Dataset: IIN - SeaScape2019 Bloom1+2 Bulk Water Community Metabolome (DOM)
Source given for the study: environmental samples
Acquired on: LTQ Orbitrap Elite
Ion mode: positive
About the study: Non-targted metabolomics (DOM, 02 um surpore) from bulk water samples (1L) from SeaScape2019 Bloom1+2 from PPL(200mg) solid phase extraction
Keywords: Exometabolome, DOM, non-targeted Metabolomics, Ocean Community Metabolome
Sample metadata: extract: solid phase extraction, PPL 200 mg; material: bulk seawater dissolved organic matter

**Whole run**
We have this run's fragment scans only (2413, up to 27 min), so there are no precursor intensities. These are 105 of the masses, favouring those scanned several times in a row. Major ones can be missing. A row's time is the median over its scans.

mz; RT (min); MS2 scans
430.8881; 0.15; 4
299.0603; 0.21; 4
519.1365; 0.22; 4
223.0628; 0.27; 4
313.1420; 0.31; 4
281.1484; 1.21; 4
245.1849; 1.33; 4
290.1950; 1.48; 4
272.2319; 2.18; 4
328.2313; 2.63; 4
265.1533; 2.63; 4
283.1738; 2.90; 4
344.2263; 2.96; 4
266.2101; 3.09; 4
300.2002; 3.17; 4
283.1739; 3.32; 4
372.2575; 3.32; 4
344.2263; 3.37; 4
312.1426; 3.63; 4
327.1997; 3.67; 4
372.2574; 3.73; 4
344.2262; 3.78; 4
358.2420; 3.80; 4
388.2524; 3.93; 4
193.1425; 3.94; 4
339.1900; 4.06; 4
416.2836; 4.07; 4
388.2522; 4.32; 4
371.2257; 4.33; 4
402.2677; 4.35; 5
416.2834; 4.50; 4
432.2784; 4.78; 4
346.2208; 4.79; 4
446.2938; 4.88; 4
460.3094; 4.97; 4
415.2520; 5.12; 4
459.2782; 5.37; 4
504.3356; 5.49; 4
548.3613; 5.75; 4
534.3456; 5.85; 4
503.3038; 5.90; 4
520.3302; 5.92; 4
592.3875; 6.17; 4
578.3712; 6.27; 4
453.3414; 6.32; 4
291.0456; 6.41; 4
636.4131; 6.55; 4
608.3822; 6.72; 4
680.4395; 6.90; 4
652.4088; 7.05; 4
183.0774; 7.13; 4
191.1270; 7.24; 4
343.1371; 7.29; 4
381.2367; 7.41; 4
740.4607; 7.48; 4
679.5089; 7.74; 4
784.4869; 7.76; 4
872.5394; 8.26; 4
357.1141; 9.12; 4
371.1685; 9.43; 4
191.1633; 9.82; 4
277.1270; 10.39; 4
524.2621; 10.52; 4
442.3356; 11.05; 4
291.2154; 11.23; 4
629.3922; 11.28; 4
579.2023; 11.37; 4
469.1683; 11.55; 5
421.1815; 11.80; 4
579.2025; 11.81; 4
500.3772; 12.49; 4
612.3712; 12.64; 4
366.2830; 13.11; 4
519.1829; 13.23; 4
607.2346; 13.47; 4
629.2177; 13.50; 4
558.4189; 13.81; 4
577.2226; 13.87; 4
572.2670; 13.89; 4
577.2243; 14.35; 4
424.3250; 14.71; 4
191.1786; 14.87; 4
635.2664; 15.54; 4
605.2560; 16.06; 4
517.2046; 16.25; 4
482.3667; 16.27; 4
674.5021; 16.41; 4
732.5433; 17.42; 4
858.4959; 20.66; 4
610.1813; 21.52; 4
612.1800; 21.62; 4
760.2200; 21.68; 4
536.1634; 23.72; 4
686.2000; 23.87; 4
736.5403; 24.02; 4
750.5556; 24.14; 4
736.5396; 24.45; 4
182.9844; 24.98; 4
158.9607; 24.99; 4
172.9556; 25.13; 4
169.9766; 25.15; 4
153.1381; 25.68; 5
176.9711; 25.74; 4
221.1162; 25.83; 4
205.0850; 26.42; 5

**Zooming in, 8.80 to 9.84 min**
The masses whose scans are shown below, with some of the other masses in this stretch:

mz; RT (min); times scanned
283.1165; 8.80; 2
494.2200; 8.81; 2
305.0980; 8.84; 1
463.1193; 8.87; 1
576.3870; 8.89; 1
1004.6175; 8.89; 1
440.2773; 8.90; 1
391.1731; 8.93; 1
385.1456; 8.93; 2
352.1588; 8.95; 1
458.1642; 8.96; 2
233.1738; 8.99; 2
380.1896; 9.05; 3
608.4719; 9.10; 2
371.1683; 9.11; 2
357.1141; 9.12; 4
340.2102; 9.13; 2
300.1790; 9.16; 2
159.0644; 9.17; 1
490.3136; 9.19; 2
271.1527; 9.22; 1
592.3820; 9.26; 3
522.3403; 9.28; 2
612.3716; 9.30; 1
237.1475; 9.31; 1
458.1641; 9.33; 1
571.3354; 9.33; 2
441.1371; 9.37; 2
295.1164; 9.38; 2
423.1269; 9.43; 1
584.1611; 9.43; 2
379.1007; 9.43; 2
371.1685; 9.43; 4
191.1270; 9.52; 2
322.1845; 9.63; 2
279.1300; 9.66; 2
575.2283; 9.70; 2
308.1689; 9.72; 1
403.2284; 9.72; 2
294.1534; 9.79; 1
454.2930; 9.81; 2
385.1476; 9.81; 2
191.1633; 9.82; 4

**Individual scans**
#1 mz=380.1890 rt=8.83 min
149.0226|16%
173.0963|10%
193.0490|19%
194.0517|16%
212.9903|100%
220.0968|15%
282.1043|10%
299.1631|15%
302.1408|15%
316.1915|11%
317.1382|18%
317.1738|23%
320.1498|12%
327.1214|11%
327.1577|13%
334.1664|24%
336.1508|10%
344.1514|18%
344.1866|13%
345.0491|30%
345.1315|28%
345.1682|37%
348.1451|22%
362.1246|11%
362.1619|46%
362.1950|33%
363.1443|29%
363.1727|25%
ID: Tentative composition C16H30NO9+. Another ion of the same compound would help confirm this.

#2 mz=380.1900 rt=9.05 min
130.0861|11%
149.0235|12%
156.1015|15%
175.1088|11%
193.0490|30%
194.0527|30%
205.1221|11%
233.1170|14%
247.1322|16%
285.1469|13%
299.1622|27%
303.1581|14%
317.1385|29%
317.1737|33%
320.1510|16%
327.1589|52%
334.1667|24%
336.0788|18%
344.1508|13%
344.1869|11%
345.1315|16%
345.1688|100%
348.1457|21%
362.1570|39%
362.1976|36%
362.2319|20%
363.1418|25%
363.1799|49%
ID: Tentative composition C16H30NO9+. Another ion of the same compound would help confirm this.

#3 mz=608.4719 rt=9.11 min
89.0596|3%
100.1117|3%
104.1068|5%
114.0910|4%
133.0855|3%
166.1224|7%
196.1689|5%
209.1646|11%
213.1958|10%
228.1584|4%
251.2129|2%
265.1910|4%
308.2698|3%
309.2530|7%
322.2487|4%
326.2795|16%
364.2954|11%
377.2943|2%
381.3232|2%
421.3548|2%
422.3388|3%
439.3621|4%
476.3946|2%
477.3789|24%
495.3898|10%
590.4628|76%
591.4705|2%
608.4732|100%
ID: C33H62N5O5+; most likely C33H61N5O5 as [M+H]+. No structure assigned. Class: Lactams.
Peaks: m/z 100.1117 C6H14N+ | m/z 104.1068 C5H14NO+ | m/z 114.0910 C6H12NO+ | m/z 166.1224 C10H16NO+ | m/z 196.1689 C12H22NO+ | m/z 209.1646 C12H21N2O+ | m/z 213.1958 C12H25N2O+ | m/z 228.1584 C12H22NO3+ | m/z 265.1910 C15H25N2O2+ | m/z 309.2530 C18H33N2O2+ | m/z 322.2487 C18H32N3O2+ | m/z 326.2795 C18H36N3O2+ | m/z 364.2954 C21H38N3O2+ | m/z 439.3621 C24H47N4O3+ | m/z 477.3789 C27H49N4O3+ | m/z 495.3898 C27H51N4O4+ | m/z 590.4628 C33H60N5O4+ (H2O lost) | m/z 608.4732 C33H62N5O5+ (precursor)

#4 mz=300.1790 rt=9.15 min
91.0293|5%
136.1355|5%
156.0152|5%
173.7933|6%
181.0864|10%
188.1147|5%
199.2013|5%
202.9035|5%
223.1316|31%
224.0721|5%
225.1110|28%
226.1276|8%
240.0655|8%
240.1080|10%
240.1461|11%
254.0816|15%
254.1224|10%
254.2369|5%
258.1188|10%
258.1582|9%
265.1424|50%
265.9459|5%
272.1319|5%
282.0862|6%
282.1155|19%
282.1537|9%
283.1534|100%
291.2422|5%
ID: Tentative composition C15H26NO5+. The call may need more than this one scan.
Peaks: m/z 181.0864 C10H13O3+ | m/z 223.1316 C13H19O3+ (C2H7NO2 lost) | m/z 225.1110 C12H17O4+ (C3H9NO lost) | m/z 265.1424 C15H21O4+ (H2O + NH3 lost) | m/z 283.1534 C15H23O5+ (NH3 lost)

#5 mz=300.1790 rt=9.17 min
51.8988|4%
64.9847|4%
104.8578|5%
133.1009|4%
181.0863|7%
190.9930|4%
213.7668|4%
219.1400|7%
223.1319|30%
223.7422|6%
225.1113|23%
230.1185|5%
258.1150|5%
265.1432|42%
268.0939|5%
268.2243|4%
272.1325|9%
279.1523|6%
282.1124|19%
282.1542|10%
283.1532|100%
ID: Tentative composition C15H26NO5+. Another ion of the same compound would help confirm this.
Peaks: m/z 133.1009 C10H13+ | m/z 181.0863 C10H13O3+ | m/z 223.1319 C13H19O3+ (C2H7NO2 lost) | m/z 225.1113 C12H17O4+ (C3H9NO lost) | m/z 265.1432 C15H21O4+ (H2O + NH3 lost) | m/z 283.1532 C15H23O5+ (NH3 lost)

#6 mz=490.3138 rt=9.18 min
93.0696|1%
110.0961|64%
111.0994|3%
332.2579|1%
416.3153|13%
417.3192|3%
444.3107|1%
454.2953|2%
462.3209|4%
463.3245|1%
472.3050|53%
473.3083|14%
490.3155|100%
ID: Tentative composition C28H44NO6+.
Peaks: m/z 110.0961 C7H12N+ | m/z 416.3153 C26H42NO3+ (C2H2O3 lost) | m/z 462.3209 C27H44NO5+ (CO lost) | m/z 472.3050 C28H42NO5+ (H2O lost) | m/z 490.3155 C28H44NO6+ (precursor)

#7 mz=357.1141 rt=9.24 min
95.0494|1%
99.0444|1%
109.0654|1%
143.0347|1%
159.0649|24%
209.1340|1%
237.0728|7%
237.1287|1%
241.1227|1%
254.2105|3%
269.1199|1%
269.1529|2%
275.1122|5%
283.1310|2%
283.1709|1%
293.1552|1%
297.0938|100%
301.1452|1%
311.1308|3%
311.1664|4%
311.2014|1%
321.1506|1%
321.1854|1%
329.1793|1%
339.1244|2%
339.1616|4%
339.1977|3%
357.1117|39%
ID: C14H22NaO9+; most likely C14H22O9 as [M+Na]+. No structure assigned. Another ion of the same compound would help confirm this.
Peaks: m/z 159.0649 C7H11O4+ | m/z 237.0728 C10H14NaO5+ | m/z 275.1122 C12H19O7+ (C2H3NaO2 lost) | m/z 297.0938 C12H18NaO7+ (C2H4O2 lost) | m/z 357.1117 C14H22NaO9+ (precursor)

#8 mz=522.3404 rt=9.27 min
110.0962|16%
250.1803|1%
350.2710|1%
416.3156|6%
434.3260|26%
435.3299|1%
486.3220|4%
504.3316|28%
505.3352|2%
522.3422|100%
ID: Tentative composition C29H48NO7+.
Peaks: m/z 110.0962 C7H12N+ | m/z 416.3156 C26H42NO3+ | m/z 434.3260 C26H44NO4+ (C3H4O3 lost) | m/z 504.3316 C29H46NO6+ (H2O lost) | m/z 522.3422 C29H48NO7+ (precursor)

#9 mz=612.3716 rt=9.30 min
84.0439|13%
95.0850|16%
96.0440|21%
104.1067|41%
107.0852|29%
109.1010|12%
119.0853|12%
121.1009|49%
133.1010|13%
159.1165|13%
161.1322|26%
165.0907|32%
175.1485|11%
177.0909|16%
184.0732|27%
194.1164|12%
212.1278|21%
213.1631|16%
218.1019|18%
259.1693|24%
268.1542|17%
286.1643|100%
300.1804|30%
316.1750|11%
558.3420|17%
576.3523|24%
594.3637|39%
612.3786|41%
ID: Ion formula C32H54NO10+; adduct and structure open.
Peaks: m/z 84.0439 C4H6NO+ | m/z 95.0850 C7H11+ | m/z 96.0440 C5H6NO+ | m/z 104.1067 C5H14NO+ | m/z 107.0852 C8H11+ | m/z 109.1010 C8H13+ | m/z 119.0853 C9H11+ | m/z 121.1009 C9H13+ | m/z 133.1010 C10H13+ | m/z 159.1165 C12H15+ | m/z 161.1322 C12H17+ | m/z 165.0907 C10H13O2+ | m/z 175.1485 C13H19+ | m/z 177.0909 C11H13O2+ | m/z 194.1164 C11H16NO2+ | m/z 212.1278 C11H18NO3+ | m/z 213.1631 C16H21+ | m/z 218.1019 C9H16NO5+ | m/z 259.1693 C17H23O2+ | m/z 268.1542 C14H22NO4+ | m/z 286.1643 C14H24NO5+ | m/z 300.1804 C15H26NO5+ | m/z 316.1750 C15H26NO6+ | m/z 558.3420 C32H48NO7+ (3 H2O lost) | m/z 576.3523 C32H50NO8+ (2 H2O lost) | m/z 594.3637 C32H52NO9+ (H2O lost) | m/z 612.3786 C32H54NO10+ (precursor)

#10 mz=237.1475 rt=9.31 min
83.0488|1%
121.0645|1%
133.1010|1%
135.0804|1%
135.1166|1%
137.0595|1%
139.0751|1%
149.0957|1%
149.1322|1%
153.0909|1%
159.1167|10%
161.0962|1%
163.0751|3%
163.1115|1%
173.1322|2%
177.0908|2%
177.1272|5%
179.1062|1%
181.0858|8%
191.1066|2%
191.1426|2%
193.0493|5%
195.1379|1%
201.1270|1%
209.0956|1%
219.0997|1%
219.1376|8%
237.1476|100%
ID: Ion formula C14H21O3+; adduct and structure open.
Peaks: m/z 83.0488 C5H7O+ | m/z 121.0645 C8H9O+ | m/z 133.1010 C10H13+ | m/z 135.0804 C9H11O+ | m/z 135.1166 C10H15+ | m/z 137.0595 C8H9O2+ | m/z 139.0751 C8H11O2+ (C6H10O lost) | m/z 149.0957 C10H13O+ (C4H8O2 lost) | m/z 149.1322 C11H17+ (C3H4O3 lost) | m/z 153.0909 C9H13O2+ (C5H8O lost) | m/z 159.1167 C12H15+ (C2H6O3 lost) | m/z 161.0962 C11H13O+ (C3H8O2 lost) | m/z 163.0751 C10H11O2+ (C4H10O lost) | m/z 163.1115 C11H15O+ (C3H6O2 lost) | m/z 173.1322 C13H17+ (CH2O2 + H2O lost) | m/z 177.0908 C11H13O2+ (C3H8O lost) | m/z 177.1272 C12H17O+ (C2H4O2 lost) | m/z 179.1062 C11H15O2+ (C3H6O lost) | m/z 181.0858 C10H13O3+ (C4H8 lost) | m/z 191.1066 C12H15O2+ (C2H6O lost) | m/z 191.1426 C13H19O+ (CH2O2 lost) | m/z 195.1379 C12H19O2+ (C2H2O lost) | m/z 201.1270 C14H17O+ (2 H2O lost) | m/z 219.1376 C14H19O2+ (H2O lost) | m/z 237.1476 C14H21O3+ (precursor)

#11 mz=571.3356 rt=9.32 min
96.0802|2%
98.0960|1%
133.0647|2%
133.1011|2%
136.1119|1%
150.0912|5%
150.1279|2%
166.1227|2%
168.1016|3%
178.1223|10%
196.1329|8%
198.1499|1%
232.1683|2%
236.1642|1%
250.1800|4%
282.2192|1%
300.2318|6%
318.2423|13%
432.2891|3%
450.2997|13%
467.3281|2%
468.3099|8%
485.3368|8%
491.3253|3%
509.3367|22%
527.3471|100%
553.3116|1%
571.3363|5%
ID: C32H47N2O7+; most likely C32H46N2O7 as [M+H]+. No structure assigned.
Peaks: m/z 150.0912 C9H12NO+ | m/z 178.1223 C11H16NO+ | m/z 196.1329 C11H18NO2+ | m/z 250.1800 C15H24NO2+ | m/z 300.2318 C20H30NO+ | m/z 318.2423 C20H32NO2+ | m/z 450.2997 C29H40NO3+ | m/z 468.3099 C29H42NO4+ | m/z 485.3368 C29H45N2O4+ (C3H2O3 lost) | m/z 509.3367 C31H45N2O4+ (CH2O3 lost) | m/z 527.3471 C31H47N2O5+ (CO2 lost) | m/z 571.3363 C32H47N2O7+ (precursor)

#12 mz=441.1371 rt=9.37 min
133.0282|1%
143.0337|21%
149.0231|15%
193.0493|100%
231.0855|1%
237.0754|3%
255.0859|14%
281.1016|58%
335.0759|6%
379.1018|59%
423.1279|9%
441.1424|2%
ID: Ion formula C20H25O11+; adduct and structure open.
Peaks: m/z 143.0337 C6H7O4+ | m/z 149.0231 C8H5O3+ | m/z 193.0493 C10H9O4+ | m/z 255.0859 C12H15O6+ | m/z 281.1016 C14H17O6+ | m/z 335.0759 C16H15O8+ | m/z 379.1018 C18H19O9+ (C2H6O2 lost) | m/z 423.1279 C20H23O10+ (H2O lost) | m/z 441.1424 C20H25O11+ (precursor)

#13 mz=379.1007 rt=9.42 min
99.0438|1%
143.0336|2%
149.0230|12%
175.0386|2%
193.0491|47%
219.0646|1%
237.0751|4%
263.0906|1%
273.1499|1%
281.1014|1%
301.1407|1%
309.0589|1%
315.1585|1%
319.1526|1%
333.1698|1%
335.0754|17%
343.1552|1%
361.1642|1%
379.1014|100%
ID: Tentative composition C18H19O9+.
Peaks: m/z 143.0336 C6H7O4+ | m/z 149.0230 C8H5O3+ | m/z 175.0386 C10H7O3+ | m/z 193.0491 C10H9O4+ | m/z 237.0751 C12H13O5+ | m/z 335.0754 C16H15O8+ (C2H4O lost) | m/z 379.1014 C18H19O9+ (precursor)

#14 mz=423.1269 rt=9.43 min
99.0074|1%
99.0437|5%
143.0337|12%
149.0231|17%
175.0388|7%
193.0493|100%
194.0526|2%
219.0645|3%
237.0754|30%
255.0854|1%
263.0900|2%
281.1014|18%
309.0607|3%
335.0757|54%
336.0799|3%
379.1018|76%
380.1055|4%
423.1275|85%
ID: Tentative composition C20H23O10+.
Peaks: m/z 99.0437 C5H7O2+ | m/z 143.0337 C6H7O4+ | m/z 149.0231 C8H5O3+ | m/z 175.0388 C10H7O3+ | m/z 193.0493 C10H9O4+ | m/z 237.0754 C12H13O5+ | m/z 281.1014 C14H17O6+ | m/z 335.0757 C16H15O8+ (C4H8O2 lost) | m/z 379.1018 C18H19O9+ (C2H4O lost) | m/z 423.1275 C20H23O10+ (precursor)

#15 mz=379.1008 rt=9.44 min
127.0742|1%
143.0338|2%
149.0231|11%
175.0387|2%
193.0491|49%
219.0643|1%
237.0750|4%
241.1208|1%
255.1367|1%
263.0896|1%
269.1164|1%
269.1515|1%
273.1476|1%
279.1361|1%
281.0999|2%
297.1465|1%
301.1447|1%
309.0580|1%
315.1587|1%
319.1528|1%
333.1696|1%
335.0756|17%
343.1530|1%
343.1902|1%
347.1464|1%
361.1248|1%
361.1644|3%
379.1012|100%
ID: Tentative composition C18H19O9+.
Peaks: m/z 143.0338 C6H7O4+ | m/z 149.0231 C8H5O3+ | m/z 193.0491 C10H9O4+ | m/z 237.0750 C12H13O5+ | m/z 335.0756 C16H15O8+ (C2H4O lost) | m/z 379.1012 C18H19O9+ (precursor)

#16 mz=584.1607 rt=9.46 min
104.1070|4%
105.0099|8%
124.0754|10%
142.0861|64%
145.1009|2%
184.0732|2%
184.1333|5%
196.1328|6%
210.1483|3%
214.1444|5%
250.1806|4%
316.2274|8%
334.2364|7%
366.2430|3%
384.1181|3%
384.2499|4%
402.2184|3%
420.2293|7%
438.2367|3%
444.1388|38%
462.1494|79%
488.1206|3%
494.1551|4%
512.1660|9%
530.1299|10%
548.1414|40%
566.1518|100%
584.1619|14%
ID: Losses from the precursor: H2O to 566.1518, 2 H2O to 548.1414, 3 H2O to 530.1299. Fragments with one fitting formula: 142.0861 C7H12NO2+, 124.0754 C7H10NO+. No formula scored well. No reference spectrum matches.

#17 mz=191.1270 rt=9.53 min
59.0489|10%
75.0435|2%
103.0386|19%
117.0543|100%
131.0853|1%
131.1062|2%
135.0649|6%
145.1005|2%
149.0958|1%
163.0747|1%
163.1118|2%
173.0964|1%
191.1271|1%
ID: C9H19O4+; most likely C9H18O4 as [M+H]+. No structure assigned.
Peaks: m/z 59.0489 C3H7O+ | m/z 103.0386 C4H7O3+ (C5H12O lost) | m/z 117.0543 C5H9O3+ (C4H10O lost) | m/z 135.0649 C5H11O4+ (C4H8 lost) | m/z 191.1271 C9H19O4+ (precursor)

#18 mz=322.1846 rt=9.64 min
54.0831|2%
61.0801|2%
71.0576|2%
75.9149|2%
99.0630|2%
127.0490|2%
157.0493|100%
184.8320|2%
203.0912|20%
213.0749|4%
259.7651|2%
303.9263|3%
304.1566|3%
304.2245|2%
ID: C14H28NO7+; most likely C14H24O7 as [M+NH4]+. No structure assigned. A better scan would help confirm this.
Peaks: m/z 157.0493 C7H9O4+ | m/z 203.0912 C9H15O5+

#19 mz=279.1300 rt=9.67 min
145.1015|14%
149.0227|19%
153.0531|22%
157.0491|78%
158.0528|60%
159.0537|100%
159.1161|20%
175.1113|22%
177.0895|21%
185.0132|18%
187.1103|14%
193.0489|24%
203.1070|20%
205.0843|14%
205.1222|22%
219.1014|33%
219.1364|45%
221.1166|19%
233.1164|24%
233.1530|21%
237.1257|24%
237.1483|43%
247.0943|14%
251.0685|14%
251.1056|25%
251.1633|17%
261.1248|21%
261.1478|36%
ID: Fragments with one fitting formula: 157.0491 C7H9O4+. No formula scored well. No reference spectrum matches.

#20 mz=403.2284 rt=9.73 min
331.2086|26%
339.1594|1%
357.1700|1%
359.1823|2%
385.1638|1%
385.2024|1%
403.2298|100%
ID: C18H36NaO8+; most likely C18H36O8 as [M+Na]+. No structure assigned. Class: Carboxylic acids and derivatives.
Peaks: m/z 331.2086 C15H32NaO6+ (C3H4O2 lost) | m/z 403.2298 C18H36NaO8+ (precursor)
Ranked candidates for C18H36O8 [M+Na]+: CCC(C)COCCOCCOCCOCCOCCOCCC(=O)O, p=0.27 | CCCCCOCCOCCOCCOCCOCCOCCC(=O)O, p=0.22 | CC(O)COC(C)COC(C)COC(C)COC(C)COCCC(=O)O, p=0.05 | none of these, p=0.46

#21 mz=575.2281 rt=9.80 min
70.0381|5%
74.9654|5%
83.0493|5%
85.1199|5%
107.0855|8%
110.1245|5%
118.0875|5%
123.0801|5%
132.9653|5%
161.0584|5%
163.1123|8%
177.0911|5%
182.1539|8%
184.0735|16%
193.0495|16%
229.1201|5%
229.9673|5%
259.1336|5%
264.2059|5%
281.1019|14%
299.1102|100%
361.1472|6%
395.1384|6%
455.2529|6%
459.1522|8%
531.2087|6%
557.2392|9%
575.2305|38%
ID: Tentative composition C24H40NaO14+.
Peaks: m/z 83.0493 C5H7O+ | m/z 107.0855 C8H11+ | m/z 123.0801 C8H11O+ | m/z 161.0584 C10H9O2+ | m/z 177.0911 C11H13O2+ | m/z 193.0495 C10H9O4+ | m/z 229.1201 C13H18NaO2+ | m/z 281.1019 C14H17O6+ | m/z 299.1102 C12H20NaO7+ | m/z 395.1384 C12H27O14+ | m/z 575.2305 C24H40NaO14+ (precursor)

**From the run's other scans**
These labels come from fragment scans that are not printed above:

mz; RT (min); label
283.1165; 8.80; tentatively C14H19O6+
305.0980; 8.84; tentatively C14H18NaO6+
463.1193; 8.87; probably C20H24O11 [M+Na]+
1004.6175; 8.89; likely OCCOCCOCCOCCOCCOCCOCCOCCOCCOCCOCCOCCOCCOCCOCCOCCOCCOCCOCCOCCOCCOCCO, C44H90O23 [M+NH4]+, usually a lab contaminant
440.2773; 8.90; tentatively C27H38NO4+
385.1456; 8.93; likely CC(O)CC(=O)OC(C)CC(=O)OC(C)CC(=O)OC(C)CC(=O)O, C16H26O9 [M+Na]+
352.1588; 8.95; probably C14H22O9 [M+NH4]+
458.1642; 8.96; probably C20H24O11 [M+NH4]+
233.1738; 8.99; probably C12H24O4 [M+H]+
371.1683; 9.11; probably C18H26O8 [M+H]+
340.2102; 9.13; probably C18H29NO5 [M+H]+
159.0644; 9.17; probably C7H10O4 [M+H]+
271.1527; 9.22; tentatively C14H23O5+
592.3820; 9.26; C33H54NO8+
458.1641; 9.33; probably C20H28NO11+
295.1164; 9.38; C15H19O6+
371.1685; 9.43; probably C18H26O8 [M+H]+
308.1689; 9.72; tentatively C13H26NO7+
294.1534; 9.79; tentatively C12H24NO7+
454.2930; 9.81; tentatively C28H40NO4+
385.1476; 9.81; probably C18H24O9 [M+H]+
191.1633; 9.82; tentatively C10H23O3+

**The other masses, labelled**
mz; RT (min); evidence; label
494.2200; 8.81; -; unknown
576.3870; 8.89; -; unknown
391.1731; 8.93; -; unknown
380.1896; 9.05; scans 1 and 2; tentatively C16H30NO9+
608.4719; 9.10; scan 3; probably C33H61N5O5 [M+H]+
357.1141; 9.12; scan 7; probably C14H22O9 [M+Na]+
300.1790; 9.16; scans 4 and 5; tentatively C15H26NO5+
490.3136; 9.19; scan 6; tentatively C28H44NO6+
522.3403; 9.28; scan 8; tentatively C29H48NO7+
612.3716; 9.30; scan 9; C32H54NO10+
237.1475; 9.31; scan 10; C14H21O3+
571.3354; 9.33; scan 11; probably C32H46N2O7 [M+H]+
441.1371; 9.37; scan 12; C20H25O11+
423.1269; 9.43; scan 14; tentatively C20H23O10+
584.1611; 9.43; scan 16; unknown
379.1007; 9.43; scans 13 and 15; tentatively C18H19O9+
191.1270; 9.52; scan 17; probably C9H18O4 [M+H]+
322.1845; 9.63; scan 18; probably C14H24O7 [M+NH4]+
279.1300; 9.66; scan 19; unknown
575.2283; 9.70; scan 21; tentatively C24H40NaO14+
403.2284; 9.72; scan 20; probably C18H36O8 [M+Na]+